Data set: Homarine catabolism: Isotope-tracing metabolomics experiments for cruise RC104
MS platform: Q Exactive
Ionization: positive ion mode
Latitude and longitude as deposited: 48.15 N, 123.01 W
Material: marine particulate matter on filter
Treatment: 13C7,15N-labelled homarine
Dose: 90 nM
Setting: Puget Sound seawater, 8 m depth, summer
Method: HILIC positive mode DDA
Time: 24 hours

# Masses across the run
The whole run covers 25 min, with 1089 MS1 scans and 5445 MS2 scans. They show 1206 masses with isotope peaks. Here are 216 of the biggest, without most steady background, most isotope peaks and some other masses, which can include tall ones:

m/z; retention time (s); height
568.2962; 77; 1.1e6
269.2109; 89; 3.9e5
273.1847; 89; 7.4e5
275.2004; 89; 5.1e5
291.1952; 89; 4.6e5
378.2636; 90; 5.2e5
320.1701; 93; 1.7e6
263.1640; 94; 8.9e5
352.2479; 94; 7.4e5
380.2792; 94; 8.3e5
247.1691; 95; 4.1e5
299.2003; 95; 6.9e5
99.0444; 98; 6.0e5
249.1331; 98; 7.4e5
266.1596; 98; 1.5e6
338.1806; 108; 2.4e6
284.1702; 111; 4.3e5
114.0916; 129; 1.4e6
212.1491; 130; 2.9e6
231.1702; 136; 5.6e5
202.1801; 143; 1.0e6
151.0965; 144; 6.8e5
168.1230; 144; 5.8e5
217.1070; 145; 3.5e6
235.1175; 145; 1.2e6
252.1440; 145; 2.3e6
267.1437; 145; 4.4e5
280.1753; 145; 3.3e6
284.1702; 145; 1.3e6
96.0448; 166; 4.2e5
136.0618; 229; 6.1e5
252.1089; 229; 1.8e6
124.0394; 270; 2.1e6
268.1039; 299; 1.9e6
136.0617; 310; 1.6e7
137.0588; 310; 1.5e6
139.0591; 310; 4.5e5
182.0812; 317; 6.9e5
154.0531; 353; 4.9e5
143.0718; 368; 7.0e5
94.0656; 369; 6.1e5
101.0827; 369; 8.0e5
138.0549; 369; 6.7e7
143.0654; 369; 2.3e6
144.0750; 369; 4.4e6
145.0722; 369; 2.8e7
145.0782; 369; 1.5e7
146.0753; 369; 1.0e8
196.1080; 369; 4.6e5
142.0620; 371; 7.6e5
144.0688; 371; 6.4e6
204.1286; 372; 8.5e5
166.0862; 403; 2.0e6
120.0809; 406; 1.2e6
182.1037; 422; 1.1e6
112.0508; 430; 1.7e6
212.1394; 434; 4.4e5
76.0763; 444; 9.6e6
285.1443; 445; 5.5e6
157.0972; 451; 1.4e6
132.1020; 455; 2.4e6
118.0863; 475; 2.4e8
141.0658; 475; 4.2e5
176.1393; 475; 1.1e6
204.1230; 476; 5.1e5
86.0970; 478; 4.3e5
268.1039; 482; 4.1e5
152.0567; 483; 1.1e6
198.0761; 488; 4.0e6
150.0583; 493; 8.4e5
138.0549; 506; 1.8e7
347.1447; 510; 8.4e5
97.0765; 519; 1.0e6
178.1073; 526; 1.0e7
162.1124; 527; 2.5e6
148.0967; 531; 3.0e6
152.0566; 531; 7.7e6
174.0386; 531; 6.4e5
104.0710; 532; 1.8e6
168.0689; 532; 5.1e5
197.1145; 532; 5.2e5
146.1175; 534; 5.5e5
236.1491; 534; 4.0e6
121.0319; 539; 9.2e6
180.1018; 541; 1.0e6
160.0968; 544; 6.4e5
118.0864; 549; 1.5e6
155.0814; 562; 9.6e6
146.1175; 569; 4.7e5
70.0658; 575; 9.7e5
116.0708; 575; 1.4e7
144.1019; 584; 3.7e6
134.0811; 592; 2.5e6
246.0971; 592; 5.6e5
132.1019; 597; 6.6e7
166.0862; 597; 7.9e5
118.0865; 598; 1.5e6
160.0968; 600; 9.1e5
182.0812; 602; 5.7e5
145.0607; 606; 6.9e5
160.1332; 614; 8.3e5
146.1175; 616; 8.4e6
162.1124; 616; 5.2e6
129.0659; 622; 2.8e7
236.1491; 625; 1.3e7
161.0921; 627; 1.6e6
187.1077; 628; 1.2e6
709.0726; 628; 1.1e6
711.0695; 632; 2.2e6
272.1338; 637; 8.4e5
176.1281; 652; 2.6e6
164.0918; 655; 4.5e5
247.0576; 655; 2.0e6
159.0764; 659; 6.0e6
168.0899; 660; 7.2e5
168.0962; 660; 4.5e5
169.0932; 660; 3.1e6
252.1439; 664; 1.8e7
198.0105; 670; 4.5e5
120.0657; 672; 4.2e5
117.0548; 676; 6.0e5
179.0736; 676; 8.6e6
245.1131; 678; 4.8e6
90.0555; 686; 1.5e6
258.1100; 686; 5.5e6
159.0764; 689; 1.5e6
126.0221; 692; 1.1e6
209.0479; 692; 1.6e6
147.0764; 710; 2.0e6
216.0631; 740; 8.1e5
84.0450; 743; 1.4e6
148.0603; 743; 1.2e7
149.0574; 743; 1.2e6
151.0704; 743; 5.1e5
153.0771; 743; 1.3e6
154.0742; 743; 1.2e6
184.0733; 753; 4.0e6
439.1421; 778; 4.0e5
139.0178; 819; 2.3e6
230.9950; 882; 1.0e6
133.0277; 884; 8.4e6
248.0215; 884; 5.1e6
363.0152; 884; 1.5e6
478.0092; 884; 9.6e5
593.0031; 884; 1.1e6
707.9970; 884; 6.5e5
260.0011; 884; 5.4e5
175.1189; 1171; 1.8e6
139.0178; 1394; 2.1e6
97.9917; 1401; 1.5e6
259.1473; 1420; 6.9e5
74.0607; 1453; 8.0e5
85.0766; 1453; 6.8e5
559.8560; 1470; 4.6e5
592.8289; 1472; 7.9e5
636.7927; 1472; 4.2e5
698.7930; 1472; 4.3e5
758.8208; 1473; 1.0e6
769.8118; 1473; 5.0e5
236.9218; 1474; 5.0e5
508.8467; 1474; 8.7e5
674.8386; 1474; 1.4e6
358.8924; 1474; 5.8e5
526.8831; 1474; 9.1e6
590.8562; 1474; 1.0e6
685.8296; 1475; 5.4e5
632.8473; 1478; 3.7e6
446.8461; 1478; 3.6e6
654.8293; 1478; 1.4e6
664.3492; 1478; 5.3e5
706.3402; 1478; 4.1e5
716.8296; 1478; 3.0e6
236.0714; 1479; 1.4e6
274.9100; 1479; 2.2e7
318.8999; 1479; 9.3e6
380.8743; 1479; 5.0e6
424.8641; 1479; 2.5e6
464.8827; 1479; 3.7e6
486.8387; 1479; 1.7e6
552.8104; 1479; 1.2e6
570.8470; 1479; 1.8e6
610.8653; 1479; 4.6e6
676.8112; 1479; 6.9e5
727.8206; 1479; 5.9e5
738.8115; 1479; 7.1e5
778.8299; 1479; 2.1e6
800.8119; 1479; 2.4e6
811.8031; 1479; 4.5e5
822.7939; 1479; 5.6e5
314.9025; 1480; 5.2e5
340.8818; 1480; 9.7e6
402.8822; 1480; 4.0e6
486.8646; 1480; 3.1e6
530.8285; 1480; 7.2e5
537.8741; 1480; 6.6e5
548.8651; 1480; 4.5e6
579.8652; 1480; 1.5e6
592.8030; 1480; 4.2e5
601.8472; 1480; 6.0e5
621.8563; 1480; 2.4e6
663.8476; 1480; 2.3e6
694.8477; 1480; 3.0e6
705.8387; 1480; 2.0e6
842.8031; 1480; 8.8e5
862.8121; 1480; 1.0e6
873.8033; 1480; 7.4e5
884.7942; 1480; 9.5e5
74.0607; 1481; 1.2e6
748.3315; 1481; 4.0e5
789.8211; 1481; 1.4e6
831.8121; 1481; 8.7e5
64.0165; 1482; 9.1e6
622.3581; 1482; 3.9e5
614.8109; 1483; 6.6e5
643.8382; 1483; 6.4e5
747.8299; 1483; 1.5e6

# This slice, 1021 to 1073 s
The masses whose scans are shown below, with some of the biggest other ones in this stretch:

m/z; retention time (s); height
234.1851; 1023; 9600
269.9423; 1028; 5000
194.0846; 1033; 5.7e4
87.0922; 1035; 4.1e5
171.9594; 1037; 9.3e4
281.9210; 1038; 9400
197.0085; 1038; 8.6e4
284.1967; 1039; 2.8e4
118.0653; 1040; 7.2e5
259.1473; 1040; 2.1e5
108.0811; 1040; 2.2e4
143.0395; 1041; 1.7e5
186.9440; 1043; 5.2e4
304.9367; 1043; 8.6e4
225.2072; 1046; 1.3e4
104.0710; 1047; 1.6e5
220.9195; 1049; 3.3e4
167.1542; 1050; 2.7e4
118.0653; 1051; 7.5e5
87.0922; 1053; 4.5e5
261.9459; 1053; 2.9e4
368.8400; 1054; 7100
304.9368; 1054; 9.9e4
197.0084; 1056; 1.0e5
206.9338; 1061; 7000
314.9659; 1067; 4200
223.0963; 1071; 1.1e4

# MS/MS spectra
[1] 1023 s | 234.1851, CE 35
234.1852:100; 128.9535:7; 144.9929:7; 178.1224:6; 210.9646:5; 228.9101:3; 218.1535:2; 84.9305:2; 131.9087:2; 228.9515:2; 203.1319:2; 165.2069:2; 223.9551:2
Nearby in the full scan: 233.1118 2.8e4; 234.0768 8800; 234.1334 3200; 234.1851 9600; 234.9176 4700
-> Neutral losses: C4H8 to 178.1224. The ion is C15H24NO+. Possibly formed in the source. The spectrum may be mixed.

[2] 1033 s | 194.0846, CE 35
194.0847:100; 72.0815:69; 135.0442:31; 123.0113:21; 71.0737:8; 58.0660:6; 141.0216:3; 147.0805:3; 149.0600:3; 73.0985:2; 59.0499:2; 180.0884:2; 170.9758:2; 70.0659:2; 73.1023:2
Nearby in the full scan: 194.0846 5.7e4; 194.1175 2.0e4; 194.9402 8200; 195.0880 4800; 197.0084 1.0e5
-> Ion formula probably C7H16NO3S+. (p = 0.77)

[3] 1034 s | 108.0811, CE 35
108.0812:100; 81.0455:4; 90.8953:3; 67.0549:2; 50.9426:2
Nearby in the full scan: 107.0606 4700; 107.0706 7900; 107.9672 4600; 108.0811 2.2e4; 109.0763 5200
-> Ion formula probably C7H10N+. Possibly formed in the source.

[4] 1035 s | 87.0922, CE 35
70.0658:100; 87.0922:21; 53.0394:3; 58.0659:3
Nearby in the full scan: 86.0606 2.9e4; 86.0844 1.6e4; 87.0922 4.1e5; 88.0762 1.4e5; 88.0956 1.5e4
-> Neutral losses: NH3 to 70.0658. C4H11N2+; most likely C4H10N2 as [M+H]+. No structure assigned. (p = 0.85).
Possible structures for C4H10N2 [M+H]+ (probability): 2-methylprop-1-ene-1,1-diamine, CC(C)=C(N)N, p=11% | 1-imino-2-methylpropan-2-amine, CC(C)(N)C=N, p=4% | but-3-ene-1,1-diamine, C=CCC(N)N, p=4% | 2-(methylideneamino)propan-2-amine, C=NC(C)(C)N, p=4% | pyrrolidin-3-amine, NC1CCNC1, p=3% | something else, p=74%

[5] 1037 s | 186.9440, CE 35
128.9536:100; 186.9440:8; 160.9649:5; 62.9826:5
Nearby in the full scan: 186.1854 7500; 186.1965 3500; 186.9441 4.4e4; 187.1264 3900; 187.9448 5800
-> Likely inorganic or metal-containing ion. (p = 0.80)

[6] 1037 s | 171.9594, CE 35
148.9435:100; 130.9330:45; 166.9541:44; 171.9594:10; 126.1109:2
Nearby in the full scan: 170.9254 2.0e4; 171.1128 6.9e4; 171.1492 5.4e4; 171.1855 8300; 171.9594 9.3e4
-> Likely inorganic or metal-containing ion. (p = 0.80)

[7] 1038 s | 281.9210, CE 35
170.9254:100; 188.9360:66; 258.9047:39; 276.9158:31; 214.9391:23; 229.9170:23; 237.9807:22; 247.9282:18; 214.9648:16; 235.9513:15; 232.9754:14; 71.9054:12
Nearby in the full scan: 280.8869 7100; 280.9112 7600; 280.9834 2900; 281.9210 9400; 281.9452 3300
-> Likely inorganic or metal-containing ion. (p = 0.80)

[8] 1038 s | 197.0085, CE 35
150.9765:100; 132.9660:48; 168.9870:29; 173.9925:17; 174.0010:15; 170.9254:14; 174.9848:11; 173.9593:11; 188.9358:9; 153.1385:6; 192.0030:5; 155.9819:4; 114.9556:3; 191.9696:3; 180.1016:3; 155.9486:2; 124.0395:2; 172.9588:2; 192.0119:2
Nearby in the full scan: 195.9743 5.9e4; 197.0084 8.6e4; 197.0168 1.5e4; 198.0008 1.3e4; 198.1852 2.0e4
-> Likely inorganic or metal-containing ion. (p = 0.80)

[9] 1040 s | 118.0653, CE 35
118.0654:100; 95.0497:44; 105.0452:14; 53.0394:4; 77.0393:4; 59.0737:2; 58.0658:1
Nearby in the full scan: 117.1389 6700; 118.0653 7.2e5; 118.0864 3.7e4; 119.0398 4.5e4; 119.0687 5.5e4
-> Ion formula probably C8H8N+.

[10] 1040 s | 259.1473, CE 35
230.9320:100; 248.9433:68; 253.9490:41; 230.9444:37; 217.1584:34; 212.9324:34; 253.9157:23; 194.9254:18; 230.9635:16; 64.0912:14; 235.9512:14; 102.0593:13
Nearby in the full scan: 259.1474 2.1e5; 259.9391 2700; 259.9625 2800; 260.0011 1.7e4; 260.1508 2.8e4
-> Likely inorganic or metal-containing ion. A better scan would help confirm this. (p = 0.78)

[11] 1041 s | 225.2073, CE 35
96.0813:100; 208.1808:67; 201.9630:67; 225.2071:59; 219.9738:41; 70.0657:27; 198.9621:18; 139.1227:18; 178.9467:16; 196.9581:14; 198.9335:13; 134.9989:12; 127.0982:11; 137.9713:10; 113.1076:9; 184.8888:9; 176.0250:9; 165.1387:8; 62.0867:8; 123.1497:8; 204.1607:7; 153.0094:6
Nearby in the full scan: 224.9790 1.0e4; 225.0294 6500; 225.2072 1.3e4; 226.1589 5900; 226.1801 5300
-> Neutral losses: NH3 to 208.1808. Ion formula probably C12H25N4+. The call may need more than this one scan. (p = 0.83) The spectrum may be mixed.
Possible structures for C12H24N4 [M+H]+ (probability): CC1CC2NC(C)NC3NC(C)CC(N1)C23, p=10% | 5,12-dimethyl-1,4,8,11-tetrazacyclotetradeca-4,11-diene, CC1=NCCNCCC(C)=NCCNCC1, p=8% | CC1CC2NC(C)CC3NC(C)CC(N1)N32, p=3% | something else, p=79%

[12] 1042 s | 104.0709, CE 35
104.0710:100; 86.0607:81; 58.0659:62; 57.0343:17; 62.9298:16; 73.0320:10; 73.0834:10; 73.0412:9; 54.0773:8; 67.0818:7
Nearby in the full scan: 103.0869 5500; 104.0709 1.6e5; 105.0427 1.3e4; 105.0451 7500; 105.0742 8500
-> Neutral losses: H2O to 86.0607, CH2O2 to 58.0659. Likely 3-aminoisobutanoic acid, CC(CN)C(=O)O (C4H9NO2, [M+H]+). (p = 0.76).
Possible structures for C4H9NO2 [M+H]+ (probability): 3-aminoisobutanoic acid, CC(CN)C(=O)O, p=76% | something else, p=24%

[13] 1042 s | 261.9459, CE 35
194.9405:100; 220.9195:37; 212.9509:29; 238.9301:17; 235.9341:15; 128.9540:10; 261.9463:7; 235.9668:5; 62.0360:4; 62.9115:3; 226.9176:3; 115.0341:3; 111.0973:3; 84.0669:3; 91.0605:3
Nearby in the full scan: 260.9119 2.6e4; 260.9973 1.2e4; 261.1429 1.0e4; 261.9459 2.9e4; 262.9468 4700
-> Likely inorganic or metal-containing ion. (p = 0.80)

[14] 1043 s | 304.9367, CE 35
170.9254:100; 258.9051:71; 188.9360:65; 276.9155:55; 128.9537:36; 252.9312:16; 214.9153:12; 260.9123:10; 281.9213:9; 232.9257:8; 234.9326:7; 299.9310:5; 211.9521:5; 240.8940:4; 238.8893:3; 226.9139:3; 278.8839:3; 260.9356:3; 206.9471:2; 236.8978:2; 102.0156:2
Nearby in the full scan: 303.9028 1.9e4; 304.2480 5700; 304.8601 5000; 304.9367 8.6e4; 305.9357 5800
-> Likely inorganic or metal-containing ion. (p = 0.80)

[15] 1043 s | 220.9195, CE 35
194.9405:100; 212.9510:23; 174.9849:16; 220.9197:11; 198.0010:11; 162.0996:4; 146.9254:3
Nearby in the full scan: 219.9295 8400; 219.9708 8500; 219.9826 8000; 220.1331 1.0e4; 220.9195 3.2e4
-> Likely inorganic or metal-containing ion. (p = 0.80)

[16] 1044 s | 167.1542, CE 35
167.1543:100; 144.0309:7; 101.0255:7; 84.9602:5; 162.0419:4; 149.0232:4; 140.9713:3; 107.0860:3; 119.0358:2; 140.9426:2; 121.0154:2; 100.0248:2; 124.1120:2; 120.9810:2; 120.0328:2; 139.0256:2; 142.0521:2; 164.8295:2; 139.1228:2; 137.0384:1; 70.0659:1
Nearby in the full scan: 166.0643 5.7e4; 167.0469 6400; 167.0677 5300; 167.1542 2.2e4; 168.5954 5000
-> Ion formula probably C10H19N2+. The call may need more than this one scan. The spectrum may be mixed.

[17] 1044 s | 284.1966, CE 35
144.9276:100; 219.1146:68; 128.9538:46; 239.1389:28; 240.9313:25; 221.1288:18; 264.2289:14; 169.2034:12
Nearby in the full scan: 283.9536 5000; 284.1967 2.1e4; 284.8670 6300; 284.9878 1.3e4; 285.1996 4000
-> Likely inorganic or metal-containing ion. (p = 0.80)

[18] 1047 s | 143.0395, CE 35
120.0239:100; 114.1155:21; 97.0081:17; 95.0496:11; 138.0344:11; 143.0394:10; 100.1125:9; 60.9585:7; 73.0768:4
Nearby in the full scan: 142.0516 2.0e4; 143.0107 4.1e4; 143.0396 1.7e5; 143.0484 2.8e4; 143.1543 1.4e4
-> By mass alone: 95.0496 C6H7O+.

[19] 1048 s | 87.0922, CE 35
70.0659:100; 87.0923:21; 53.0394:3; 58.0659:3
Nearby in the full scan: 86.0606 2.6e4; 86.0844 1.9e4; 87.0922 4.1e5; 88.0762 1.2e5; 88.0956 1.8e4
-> Neutral losses: NH3 to 70.0659. C4H11N2+; most likely C4H10N2 as [M+H]+. No structure assigned. (p = 0.85).
Possible structures for C4H10N2 [M+H]+ (probability): 2-methylprop-1-ene-1,1-diamine, CC(C)=C(N)N, p=11% | 1-imino-2-methylpropan-2-amine, CC(C)(N)C=N, p=4% | but-3-ene-1,1-diamine, C=CCC(N)N, p=4% | 2-(methylideneamino)propan-2-amine, C=NC(C)(C)N, p=4% | pyrrolidin-3-amine, NC1CCNC1, p=3% | something else, p=74%

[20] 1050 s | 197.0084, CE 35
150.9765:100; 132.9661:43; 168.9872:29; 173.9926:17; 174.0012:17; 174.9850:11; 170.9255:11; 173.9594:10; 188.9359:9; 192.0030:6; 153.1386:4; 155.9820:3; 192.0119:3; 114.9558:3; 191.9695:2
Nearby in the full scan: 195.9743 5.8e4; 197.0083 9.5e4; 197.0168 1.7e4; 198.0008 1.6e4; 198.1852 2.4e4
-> Likely inorganic or metal-containing ion. (p = 0.80)

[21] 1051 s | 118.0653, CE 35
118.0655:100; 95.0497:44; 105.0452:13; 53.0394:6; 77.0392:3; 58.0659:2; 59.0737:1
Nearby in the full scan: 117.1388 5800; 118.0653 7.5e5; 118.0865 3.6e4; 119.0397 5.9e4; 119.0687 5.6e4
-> Ion formula probably C8H8N+.

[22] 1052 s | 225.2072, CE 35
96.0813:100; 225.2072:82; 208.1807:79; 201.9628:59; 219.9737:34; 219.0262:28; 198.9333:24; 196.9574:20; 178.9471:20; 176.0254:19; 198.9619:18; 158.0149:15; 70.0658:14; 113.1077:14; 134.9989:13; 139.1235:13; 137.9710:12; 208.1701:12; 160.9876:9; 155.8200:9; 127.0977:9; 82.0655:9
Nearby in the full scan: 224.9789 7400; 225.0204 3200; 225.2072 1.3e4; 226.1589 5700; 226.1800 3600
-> Neutral losses: NH3 to 208.1807. Ion formula probably C12H25N4+. The call may need more than this one scan. The spectrum may be mixed.

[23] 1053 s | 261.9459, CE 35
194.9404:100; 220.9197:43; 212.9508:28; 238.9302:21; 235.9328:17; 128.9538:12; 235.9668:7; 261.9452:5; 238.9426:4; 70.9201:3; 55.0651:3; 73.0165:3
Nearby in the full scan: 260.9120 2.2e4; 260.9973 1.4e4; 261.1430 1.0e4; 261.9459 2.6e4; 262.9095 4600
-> Likely inorganic or metal-containing ion. (p = 0.80)

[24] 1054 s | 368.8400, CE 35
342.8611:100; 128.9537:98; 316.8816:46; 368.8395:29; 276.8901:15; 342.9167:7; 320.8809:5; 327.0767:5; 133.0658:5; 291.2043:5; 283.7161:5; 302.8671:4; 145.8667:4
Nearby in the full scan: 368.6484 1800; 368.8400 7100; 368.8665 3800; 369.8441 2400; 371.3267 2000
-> Likely inorganic or metal-containing ion. (p = 0.80)

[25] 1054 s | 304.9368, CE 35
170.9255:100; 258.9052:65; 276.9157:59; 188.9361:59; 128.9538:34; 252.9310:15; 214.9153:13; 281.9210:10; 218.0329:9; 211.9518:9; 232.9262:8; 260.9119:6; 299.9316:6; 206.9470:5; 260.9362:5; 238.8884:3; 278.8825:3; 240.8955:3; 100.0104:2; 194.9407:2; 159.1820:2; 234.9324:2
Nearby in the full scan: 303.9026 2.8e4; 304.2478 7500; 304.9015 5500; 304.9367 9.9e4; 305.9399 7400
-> Likely inorganic or metal-containing ion. (p = 0.80)

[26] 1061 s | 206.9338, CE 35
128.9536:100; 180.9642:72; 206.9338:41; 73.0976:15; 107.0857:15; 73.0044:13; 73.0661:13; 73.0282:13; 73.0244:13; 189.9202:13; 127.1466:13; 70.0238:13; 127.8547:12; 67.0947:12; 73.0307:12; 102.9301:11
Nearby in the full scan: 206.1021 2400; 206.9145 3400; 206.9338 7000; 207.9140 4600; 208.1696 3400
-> Not annotated.

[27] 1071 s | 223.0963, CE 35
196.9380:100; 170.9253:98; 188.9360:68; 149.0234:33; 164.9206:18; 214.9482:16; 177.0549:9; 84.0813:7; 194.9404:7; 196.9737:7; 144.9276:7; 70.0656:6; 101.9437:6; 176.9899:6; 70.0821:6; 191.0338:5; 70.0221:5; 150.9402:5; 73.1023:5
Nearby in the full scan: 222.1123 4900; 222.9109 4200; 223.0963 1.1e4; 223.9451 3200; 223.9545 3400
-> By mass alone: 149.0234 C8H5O3+, 84.0813 C5H10N+, 70.0656 C4H8N+. Often a marker: 149.0234 (phthalate); isomers are possible. The spectrum may be mixed.

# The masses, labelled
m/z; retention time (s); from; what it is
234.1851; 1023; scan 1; probably C15H24NO+ (the spectrum may be mixed)
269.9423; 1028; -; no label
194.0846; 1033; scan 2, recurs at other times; tentatively C7H16NO3S+ (perhaps background, or a peak's tail)
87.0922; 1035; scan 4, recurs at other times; probably C4H10N2 [M+H]+ (perhaps background, or a peak's tail)
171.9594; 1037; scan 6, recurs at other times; probably an inorganic or metal-containing ion (perhaps background, or a peak's tail)
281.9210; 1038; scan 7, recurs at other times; probably an inorganic or metal-containing ion (perhaps background, or a peak's tail)
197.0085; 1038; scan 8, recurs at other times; probably an inorganic or metal-containing ion (perhaps background, or a peak's tail)
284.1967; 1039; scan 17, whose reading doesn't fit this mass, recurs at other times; no label (perhaps background, or a peak's tail)
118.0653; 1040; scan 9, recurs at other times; tentatively C8H8N+ (perhaps background, or a peak's tail)
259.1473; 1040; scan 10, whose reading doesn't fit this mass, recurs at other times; no label (perhaps background, or a peak's tail)
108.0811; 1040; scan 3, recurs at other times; tentatively C7H10N+ (perhaps background, or a peak's tail)
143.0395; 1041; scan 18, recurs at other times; no label (perhaps background, or a peak's tail)
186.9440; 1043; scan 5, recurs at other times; probably an inorganic or metal-containing ion (perhaps background, or a peak's tail)
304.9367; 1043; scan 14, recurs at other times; probably an inorganic or metal-containing ion (perhaps background, or a peak's tail)
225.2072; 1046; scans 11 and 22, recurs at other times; tentatively C12H25N4+ (the spectrum may be mixed) (perhaps background, or a peak's tail)
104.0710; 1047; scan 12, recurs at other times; likely 3-aminoisobutanoic acid, C4H9NO2 [M+H]+ (perhaps background, or a peak's tail)
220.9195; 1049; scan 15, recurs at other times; probably an inorganic or metal-containing ion (perhaps background, or a peak's tail)
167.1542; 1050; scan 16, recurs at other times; tentatively C10H19N2+ (the spectrum may be mixed) (perhaps background, or a peak's tail)
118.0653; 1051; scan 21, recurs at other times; tentatively C8H8N+ (perhaps background, or a peak's tail)
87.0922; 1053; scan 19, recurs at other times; probably C4H10N2 [M+H]+ (perhaps background, or a peak's tail)
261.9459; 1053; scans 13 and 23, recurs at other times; probably an inorganic or metal-containing ion (perhaps background, or a peak's tail)
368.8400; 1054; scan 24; probably an inorganic or metal-containing ion
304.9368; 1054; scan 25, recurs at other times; probably an inorganic or metal-containing ion (perhaps background, or a peak's tail)
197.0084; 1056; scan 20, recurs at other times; probably an inorganic or metal-containing ion (perhaps background, or a peak's tail)
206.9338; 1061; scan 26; no label
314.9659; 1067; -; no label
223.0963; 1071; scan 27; no label